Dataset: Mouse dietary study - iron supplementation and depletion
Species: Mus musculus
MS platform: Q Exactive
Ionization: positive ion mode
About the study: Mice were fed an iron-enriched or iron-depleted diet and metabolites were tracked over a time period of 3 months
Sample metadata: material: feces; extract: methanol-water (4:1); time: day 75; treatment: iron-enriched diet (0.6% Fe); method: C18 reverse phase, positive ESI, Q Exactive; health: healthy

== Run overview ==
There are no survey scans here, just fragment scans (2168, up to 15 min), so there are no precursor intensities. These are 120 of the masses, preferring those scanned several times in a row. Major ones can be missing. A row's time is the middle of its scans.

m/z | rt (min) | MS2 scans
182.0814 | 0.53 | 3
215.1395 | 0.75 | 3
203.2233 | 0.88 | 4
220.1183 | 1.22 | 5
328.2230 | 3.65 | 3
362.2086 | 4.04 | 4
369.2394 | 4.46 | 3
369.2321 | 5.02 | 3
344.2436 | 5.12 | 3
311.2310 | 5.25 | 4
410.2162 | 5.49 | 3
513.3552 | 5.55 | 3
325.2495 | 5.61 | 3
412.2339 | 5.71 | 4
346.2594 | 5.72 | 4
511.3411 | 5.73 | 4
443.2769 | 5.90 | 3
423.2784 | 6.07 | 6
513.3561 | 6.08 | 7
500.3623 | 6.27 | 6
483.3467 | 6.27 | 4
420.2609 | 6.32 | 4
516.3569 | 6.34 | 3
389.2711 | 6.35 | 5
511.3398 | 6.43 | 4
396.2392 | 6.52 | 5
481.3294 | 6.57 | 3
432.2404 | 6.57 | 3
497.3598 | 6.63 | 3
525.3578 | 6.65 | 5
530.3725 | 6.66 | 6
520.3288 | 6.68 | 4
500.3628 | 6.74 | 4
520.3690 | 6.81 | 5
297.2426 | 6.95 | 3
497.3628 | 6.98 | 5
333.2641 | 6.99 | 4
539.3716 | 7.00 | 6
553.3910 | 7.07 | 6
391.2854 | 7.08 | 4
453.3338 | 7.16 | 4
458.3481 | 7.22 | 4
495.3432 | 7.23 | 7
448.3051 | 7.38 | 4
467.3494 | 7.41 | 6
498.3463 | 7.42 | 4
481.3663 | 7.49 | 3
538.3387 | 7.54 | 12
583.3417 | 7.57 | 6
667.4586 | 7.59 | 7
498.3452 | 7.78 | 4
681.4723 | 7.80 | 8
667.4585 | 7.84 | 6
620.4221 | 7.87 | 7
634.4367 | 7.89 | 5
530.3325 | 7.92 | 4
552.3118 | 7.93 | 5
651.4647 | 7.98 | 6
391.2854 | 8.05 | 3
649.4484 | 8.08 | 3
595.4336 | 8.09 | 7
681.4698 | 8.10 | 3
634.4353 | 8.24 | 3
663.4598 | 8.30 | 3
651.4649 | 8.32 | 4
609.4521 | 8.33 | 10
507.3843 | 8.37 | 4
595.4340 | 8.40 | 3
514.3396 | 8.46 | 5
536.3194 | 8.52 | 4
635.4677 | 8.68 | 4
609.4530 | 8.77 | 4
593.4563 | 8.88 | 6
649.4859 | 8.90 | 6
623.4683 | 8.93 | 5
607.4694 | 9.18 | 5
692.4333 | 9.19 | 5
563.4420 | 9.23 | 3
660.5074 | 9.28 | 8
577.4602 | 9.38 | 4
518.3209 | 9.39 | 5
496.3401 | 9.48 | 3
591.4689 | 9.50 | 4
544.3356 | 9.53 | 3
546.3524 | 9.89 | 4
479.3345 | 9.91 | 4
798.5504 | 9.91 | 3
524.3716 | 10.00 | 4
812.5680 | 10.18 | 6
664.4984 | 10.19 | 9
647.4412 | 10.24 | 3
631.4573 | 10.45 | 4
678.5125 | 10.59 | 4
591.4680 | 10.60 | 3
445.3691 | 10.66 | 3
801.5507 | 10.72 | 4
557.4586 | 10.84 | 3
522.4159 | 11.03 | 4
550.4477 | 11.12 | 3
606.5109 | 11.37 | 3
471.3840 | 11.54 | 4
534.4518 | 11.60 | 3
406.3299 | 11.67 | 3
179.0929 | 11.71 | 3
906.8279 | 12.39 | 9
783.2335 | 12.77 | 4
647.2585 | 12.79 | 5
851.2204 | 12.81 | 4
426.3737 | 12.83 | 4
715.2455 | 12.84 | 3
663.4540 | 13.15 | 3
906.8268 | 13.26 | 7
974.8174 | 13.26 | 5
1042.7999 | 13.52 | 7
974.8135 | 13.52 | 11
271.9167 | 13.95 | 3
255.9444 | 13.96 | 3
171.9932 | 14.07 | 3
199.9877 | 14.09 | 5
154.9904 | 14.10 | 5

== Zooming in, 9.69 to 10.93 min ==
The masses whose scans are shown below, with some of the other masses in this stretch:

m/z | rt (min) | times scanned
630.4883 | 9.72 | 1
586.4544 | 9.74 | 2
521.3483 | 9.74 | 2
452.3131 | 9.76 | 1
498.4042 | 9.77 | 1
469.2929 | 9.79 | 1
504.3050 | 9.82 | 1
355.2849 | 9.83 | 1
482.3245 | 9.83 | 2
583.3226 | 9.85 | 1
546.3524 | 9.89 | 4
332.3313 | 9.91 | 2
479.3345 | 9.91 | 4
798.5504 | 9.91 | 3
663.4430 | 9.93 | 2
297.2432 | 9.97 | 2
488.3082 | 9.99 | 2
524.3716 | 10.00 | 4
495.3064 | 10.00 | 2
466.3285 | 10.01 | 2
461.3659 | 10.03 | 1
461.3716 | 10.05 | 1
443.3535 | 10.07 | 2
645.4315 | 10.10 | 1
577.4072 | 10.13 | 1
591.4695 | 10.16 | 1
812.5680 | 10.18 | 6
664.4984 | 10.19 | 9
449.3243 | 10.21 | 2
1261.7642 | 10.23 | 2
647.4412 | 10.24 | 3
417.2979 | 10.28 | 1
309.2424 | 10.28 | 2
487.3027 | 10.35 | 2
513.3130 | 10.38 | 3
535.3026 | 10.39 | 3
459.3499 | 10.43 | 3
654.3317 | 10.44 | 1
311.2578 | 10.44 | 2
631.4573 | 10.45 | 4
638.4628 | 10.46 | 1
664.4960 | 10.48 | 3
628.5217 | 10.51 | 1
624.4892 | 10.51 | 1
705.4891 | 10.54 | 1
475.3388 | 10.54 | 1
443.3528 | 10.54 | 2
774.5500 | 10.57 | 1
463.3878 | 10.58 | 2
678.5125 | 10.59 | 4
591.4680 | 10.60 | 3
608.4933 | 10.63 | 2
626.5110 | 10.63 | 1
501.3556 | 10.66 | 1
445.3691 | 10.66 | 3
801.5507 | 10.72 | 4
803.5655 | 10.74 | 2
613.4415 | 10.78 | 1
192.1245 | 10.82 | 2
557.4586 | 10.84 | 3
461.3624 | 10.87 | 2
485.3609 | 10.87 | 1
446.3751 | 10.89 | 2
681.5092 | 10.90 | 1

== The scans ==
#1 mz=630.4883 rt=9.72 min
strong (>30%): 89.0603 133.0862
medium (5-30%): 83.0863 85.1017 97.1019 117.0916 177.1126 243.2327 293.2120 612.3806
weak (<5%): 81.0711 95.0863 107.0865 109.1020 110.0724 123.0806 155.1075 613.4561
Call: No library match. Formula: undetermined. By mass alone: 117.0916 C6H13O2+, 97.1019 C7H13+, 89.0603 C4H9O2+, 85.1017 C6H13+, 83.0863 C6H11+. Often a marker: 89.0603 (polyethylene glycol unit); isomers are possible.

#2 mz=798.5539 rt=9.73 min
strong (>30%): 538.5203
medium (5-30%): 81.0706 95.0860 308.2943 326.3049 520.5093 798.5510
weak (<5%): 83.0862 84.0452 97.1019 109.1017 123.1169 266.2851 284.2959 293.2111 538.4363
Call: Ion formula probably C40H81NO12P+. This scan alone may not settle the call.
Peaks:
- m/z 798.5510 C40H81NO12P+ precursor
- m/z 538.5203 C34H68NO3+
- m/z 520.5093 C34H66NO2+
- m/z 284.2959 C18H38NO+
- m/z 266.2851 C18H36N+
- m/z 95.0860 C7H11+
- m/z 83.0862 C6H11+
- m/z 81.0706 C6H9+

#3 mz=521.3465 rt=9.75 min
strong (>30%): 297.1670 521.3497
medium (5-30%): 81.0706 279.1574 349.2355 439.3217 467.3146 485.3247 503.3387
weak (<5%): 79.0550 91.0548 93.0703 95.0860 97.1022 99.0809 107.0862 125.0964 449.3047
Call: Ion formula probably C28H50NaO7+.
Peaks:
- m/z 521.3497 C28H50NaO7+ precursor
- m/z 503.3387 C28H48NaO6+ (loss of H2O)
- m/z 349.2355 C19H34NaO4+
- m/z 297.1670 C14H26NaO5+
- m/z 279.1574 C14H24NaO4+
- m/z 125.0964 C8H13O+
- m/z 107.0862 C8H11+
- m/z 99.0809 C6H11O+
- m/z 97.1022 C7H13+
- m/z 95.0860 C7H11+
- m/z 93.0703 C7H9+
- m/z 91.0548 C7H7+
- m/z 81.0706 C6H9+
- m/z 79.0550 C6H7+

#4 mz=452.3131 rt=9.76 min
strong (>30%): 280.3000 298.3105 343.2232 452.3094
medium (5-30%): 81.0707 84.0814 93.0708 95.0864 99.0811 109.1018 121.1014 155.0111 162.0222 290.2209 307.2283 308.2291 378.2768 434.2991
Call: Tentatively the lipid LPE O-17:1 (C22H46NO6P, [M+H]+).
Peaks:
- m/z 378.2768 C19H41NO4P+ (loss of C3H6O2)
- m/z 307.2283 C19H31O3+
- m/z 298.3105 C19H40NO+
- m/z 280.3000 C19H38N+
- m/z 155.0111 C3H8O5P+
- m/z 121.1014 C9H13+
- m/z 109.1018 C8H13+
- m/z 99.0811 C6H11O+
- m/z 95.0864 C7H11+
- m/z 93.0708 C7H9+
- m/z 84.0814 C5H10N+
- m/z 81.0707 C6H9+

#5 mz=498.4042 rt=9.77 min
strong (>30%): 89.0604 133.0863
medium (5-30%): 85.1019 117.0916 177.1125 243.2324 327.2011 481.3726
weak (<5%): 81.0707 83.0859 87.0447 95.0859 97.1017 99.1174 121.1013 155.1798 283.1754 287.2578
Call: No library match. Formula: undetermined. By mass alone: 117.0916 C6H13O2+, 89.0604 C4H9O2+, 85.1019 C6H13+. Often a marker: 89.0604 (polyethylene glycol unit); isomers are possible.

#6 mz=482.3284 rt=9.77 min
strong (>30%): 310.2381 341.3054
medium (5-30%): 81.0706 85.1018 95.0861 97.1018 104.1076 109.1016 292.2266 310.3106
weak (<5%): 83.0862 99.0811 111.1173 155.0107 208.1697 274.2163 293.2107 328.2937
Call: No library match. Tentative formulas, best first: C30H44NO4+ 0.31. By mass alone: 109.1016 C8H13+, 104.1076 C5H14NO+, 97.1018 C7H13+, 95.0861 C7H11+, 85.1018 C6H13+, 81.0706 C6H9+.

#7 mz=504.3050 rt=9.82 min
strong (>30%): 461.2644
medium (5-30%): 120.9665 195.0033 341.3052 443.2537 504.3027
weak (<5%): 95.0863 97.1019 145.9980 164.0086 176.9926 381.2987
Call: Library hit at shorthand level: LPE 18:0 | C23H48NO7P | [M+Na]+. The spectrum gives chain length, not branching or attachment site. (lysophosphatidylethanolamine).
Peaks:
- m/z 504.3027 C23H48NNaO7P+ precursor
- m/z 461.2644 C21H43NaO7P+ (loss of C2H5N)
- m/z 443.2537 C21H41NaO6P+ (loss of C2H7NO)
- m/z 381.2987 C21H42NaO4+
- m/z 341.3052 C21H41O3+
- m/z 195.0033 C3H9NaO6P+
- m/z 176.9926 C3H7NaO5P+
- m/z 164.0086 C2H8NNaO4P+
- m/z 145.9980 C2H6NNaO3P+

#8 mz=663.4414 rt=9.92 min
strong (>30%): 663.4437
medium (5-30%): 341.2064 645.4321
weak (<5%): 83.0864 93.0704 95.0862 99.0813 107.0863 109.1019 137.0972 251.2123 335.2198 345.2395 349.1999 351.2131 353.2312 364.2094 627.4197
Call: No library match. Formula: undetermined. Mass differences fit H2O to 645.4321. By mass alone: 137.0972 C9H13O+, 109.1019 C8H13+, 107.0863 C8H11+, 99.0813 C6H11O+, 95.0862 C7H11+, 93.0704 C7H9+, 83.0864 C6H11+.

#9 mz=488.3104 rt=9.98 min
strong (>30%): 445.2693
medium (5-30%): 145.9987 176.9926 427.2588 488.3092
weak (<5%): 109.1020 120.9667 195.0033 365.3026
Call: Likely the lipid LPE O-18:1 (C23H48NO6P, [M+Na]+).
Peaks:
- m/z 488.3092 C23H48NNaO6P+ precursor
- m/z 445.2693 C21H43NaO6P+ (loss of C2H5N)
- m/z 427.2588 C21H41NaO5P+ (loss of C2H7NO)
- m/z 195.0033 C3H9NaO6P+
- m/z 176.9926 C3H7NaO5P+
- m/z 145.9987 C2H6NNaO3P+

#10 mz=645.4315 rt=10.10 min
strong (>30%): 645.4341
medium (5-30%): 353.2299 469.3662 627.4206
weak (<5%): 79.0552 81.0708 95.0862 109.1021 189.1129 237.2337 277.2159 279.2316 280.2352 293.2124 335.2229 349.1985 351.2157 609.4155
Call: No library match. Formula: undetermined. By mass alone: 109.1021 C8H13+, 95.0862 C7H11+, 81.0708 C6H9+, 79.0552 C6H7+.

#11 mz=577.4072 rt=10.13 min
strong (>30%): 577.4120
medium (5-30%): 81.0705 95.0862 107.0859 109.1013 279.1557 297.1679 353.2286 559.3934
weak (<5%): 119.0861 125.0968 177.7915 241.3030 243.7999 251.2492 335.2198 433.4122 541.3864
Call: Ion formula probably C32H58NaO7+.
Peaks:
- m/z 577.4120 C32H58NaO7+ precursor
- m/z 335.2198 C18H32NaO4+
- m/z 297.1679 C14H26NaO5+
- m/z 125.0968 C8H13O+
- m/z 119.0861 C9H11+
- m/z 109.1013 C8H13+
- m/z 107.0859 C8H11+
- m/z 95.0862 C7H11+
- m/z 81.0705 C6H9+

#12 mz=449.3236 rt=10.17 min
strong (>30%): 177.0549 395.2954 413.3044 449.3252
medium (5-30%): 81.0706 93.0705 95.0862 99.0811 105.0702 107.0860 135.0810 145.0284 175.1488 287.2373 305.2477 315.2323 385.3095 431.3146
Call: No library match. Tentative formulas, best first: C25H46NaO5+ 0.11. Mass differences fit H2O to 431.3146, 2 H2O to 413.3044, CH2O2 + H2O to 385.3095. By mass alone: 135.0810 C9H11O+, 107.0860 C8H11+, 105.0702 C8H9+, 99.0811 C6H11O+, 95.0862 C7H11+, 93.0705 C7H9+, 81.0706 C6H9+.

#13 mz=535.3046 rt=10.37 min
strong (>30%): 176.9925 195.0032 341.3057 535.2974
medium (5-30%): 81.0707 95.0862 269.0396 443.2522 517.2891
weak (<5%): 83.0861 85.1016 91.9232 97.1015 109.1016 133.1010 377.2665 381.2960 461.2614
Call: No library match. Formula: undetermined. By mass alone: 109.1016 C8H13+, 95.0862 C7H11+, 85.1016 C6H13+, 83.0861 C6H11+, 81.0707 C6H9+.

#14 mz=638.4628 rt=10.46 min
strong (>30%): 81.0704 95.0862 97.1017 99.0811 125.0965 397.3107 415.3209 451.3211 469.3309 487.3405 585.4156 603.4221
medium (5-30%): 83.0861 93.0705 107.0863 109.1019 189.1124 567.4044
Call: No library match. Formula: undetermined. By mass alone: 125.0965 C8H13O+, 109.1019 C8H13+, 107.0863 C8H11+, 99.0811 C6H11O+, 97.1017 C7H13+, 95.0862 C7H11+, 93.0705 C7H9+, 83.0861 C6H11+, 81.0704 C6H9+.

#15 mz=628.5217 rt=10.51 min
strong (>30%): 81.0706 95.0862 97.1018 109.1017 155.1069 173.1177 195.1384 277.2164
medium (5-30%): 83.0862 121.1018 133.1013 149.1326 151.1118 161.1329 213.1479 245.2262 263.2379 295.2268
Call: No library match. Formula: undetermined. By mass alone: 161.1329 C12H17+, 149.1326 C11H17+, 133.1013 C10H13+, 121.1018 C9H13+, 109.1017 C8H13+, 97.1018 C7H13+, 95.0862 C7H11+, 83.0862 C6H11+, 81.0706 C6H9+.

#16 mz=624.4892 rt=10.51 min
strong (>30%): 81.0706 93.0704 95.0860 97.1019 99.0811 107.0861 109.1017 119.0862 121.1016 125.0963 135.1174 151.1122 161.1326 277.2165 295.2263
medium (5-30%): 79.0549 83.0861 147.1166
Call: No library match. Tentative formulas, best first: C42H62N3O+ 0.17. By mass alone: 161.1326 C12H17+, 151.1122 C10H15O+, 147.1166 C11H15+, 135.1174 C10H15+, 121.1016 C9H13+, 119.0862 C9H11+, 109.1017 C8H13+, 107.0861 C8H11+, 99.0811 C6H11O+, 97.1019 C7H13+, 95.0860 C7H11+, 93.0704 C7H9+, 83.0861 C6H11+, 81.0706 C6H9+, 79.0549 C6H7+.

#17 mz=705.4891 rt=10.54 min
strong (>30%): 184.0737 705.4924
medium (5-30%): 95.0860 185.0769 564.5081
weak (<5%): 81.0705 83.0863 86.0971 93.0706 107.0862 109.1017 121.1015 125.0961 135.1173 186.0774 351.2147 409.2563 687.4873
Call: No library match. Formula: undetermined. By mass alone: 135.1173 C10H15+, 121.1015 C9H13+, 109.1017 C8H13+, 107.0862 C8H11+, 95.0860 C7H11+, 93.0706 C7H9+, 86.0971 C5H12N+, 83.0863 C6H11+, 81.0705 C6H9+.

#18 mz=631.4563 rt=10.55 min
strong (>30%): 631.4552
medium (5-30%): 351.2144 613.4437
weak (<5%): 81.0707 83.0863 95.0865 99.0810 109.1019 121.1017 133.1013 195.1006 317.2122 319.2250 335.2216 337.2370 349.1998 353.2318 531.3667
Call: Ion formula probably C36H64NaO7+. This scan alone may not settle the call.
Peaks:
- m/z 631.4552 C36H64NaO7+ precursor
- m/z 613.4437 C36H62NaO6+ (loss of H2O)
- m/z 531.3667 C30H52NaO6+
- m/z 353.2318 C18H34NaO5+
- m/z 351.2144 C18H32NaO5+
- m/z 349.1998 C18H30NaO5+
- m/z 319.2250 C18H32NaO3+
- m/z 317.2122 C20H29O3+
- m/z 195.1006 C9H16NaO3+
- m/z 133.1013 C10H13+
- m/z 121.1017 C9H13+
- m/z 109.1019 C8H13+
- m/z 99.0810 C6H11O+
- m/z 95.0865 C7H11+
- m/z 83.0863 C6H11+
- m/z 81.0707 C6H9+

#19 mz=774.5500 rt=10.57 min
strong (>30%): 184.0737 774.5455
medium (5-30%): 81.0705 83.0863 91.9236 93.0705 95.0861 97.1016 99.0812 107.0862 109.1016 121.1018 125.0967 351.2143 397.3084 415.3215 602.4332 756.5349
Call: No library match. Formula: undetermined. By mass alone: 125.0967 C8H13O+, 121.1018 C9H13+, 109.1016 C8H13+, 107.0862 C8H11+, 99.0812 C6H11O+, 97.1016 C7H13+, 95.0861 C7H11+, 93.0705 C7H9+, 83.0863 C6H11+, 81.0705 C6H9+.

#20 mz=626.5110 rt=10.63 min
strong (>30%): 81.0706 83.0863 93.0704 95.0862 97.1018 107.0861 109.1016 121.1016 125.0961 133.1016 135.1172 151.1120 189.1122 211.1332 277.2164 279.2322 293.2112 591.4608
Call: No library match. Formula: undetermined. By mass alone: 135.1172 C10H15+, 133.1016 C10H13+, 121.1016 C9H13+, 109.1016 C8H13+, 107.0861 C8H11+, 97.1018 C7H13+, 95.0862 C7H11+, 93.0704 C7H9+, 83.0863 C6H11+, 81.0706 C6H9+.

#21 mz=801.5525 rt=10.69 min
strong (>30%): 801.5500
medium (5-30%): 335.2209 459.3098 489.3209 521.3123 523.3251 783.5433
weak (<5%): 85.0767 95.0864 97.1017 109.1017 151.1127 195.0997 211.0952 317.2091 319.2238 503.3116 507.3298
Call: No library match. Formula: undetermined. Mass differences fit H2O to 783.5433. By mass alone: 151.1127 C10H15O+, 109.1017 C8H13+, 97.1017 C7H13+, 95.0864 C7H11+, 85.0767 C4H9N2+.

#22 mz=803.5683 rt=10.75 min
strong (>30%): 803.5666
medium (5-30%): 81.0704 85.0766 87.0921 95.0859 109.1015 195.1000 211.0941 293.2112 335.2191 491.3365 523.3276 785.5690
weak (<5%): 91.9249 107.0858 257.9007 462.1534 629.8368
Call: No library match. Formula: undetermined. By mass alone: 109.1015 C8H13+, 107.0858 C8H11+, 95.0859 C7H11+, 87.0921 C4H11N2+, 85.0766 C4H9N2+, 81.0704 C6H9+.

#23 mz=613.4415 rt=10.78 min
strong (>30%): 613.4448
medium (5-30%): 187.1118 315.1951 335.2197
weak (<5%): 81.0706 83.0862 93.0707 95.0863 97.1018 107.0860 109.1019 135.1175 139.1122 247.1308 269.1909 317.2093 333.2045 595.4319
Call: C36H62NaO6+; most likely C36H62O6 as [M+Na]+. No structure assigned. This scan alone may not settle the call.
Peaks:
- m/z 613.4448 C36H62NaO6+ precursor
- m/z 335.2197 C18H32NaO4+
- m/z 333.2045 C18H30NaO4+
- m/z 317.2093 C18H30NaO3+
- m/z 315.1951 C18H28NaO3+
- m/z 269.1909 C19H25O+
- m/z 247.1308 C13H20NaO3+
- m/z 187.1118 C13H15O+
- m/z 139.1122 C9H15O+
- m/z 135.1175 C10H15+
- m/z 109.1019 C8H13+
- m/z 107.0860 C8H11+
- m/z 97.1018 C7H13+
- m/z 95.0863 C7H11+
- m/z 93.0707 C7H9+
- m/z 83.0862 C6H11+
- m/z 81.0706 C6H9+

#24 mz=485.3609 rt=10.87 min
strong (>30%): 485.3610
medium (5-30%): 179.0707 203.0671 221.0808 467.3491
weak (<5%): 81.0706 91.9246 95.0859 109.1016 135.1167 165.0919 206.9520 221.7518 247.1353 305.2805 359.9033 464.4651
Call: Composition C29H50NaO4+; not identified further. This scan alone may not settle the call.

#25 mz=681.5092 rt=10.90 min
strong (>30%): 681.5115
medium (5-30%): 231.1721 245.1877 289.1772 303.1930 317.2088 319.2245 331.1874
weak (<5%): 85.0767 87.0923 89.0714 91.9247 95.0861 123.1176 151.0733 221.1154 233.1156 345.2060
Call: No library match. Formula: undetermined. By mass alone: 123.1176 C9H15+, 95.0861 C7H11+, 89.0714 C3H9N2O+, 87.0923 C4H11N2+, 85.0767 C4H9N2+.

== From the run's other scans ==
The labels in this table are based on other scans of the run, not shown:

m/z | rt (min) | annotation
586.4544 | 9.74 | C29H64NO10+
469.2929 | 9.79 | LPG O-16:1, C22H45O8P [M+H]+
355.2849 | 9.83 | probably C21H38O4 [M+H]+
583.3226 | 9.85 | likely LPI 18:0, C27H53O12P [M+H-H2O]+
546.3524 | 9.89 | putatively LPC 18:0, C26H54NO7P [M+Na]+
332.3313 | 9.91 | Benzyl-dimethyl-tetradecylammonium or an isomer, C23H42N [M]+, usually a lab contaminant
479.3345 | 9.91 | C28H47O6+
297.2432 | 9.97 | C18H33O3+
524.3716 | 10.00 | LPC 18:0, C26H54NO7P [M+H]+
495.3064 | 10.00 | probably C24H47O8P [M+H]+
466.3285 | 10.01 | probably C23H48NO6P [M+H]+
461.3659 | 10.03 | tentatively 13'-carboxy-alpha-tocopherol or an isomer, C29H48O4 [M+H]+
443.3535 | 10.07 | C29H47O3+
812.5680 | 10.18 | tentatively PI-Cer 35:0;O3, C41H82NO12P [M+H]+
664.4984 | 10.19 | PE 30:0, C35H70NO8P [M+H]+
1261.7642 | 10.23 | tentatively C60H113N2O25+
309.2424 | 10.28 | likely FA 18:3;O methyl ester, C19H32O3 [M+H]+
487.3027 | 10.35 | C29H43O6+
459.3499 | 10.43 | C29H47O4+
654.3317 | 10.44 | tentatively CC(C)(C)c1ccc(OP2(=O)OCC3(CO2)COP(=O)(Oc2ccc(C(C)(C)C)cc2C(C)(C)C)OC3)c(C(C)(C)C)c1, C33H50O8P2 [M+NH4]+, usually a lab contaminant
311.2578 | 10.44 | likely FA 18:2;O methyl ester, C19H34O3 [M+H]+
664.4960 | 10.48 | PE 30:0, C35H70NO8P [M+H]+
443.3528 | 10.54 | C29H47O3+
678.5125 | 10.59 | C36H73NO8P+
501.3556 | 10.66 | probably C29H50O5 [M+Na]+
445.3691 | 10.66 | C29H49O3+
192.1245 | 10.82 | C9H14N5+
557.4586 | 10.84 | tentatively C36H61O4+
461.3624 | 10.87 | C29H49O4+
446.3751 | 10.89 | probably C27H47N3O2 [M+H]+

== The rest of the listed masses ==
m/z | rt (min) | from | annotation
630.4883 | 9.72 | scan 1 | not assigned
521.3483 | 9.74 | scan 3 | tentatively C28H50NaO7+
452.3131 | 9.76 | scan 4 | tentatively LPE O-17:1, C22H46NO6P [M+H]+
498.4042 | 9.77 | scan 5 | not assigned
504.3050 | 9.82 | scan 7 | putatively LPE 18:0, C23H48NO7P [M+Na]+
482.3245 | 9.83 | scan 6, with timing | probably [M+H]+ of the molecule that gives 504.3050 (putatively LPE 18:0)
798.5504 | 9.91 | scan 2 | tentatively C40H81NO12P+
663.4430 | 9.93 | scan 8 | not assigned
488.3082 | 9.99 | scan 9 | likely LPE O-18:1, C23H48NO6P [M+Na]+
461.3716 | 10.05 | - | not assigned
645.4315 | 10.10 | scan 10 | not assigned
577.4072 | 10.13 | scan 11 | tentatively C32H58NaO7+
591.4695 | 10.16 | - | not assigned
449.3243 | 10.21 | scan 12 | not assigned
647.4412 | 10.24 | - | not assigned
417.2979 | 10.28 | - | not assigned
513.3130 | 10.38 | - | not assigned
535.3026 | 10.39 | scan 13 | not assigned
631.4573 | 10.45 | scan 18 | tentatively C36H64NaO7+
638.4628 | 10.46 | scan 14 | not assigned
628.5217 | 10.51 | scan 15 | not assigned
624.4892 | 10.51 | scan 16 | not assigned
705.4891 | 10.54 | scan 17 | not assigned
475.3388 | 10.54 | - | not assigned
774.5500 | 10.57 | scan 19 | not assigned
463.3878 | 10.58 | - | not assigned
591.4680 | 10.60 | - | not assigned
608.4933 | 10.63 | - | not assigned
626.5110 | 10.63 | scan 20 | not assigned
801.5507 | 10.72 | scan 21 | not assigned
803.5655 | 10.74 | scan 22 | not assigned
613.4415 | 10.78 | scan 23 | probably C36H62O6 [M+Na]+
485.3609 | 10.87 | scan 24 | probably C29H50NaO4+
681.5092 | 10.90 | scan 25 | not assigned

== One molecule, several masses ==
- At 9.82 min, 2 masses probably come from one molecule, putatively LPE 18:0 (C23H48NO7P): 504.3050 [M+Na]+ and 482.3245 [M+H]+.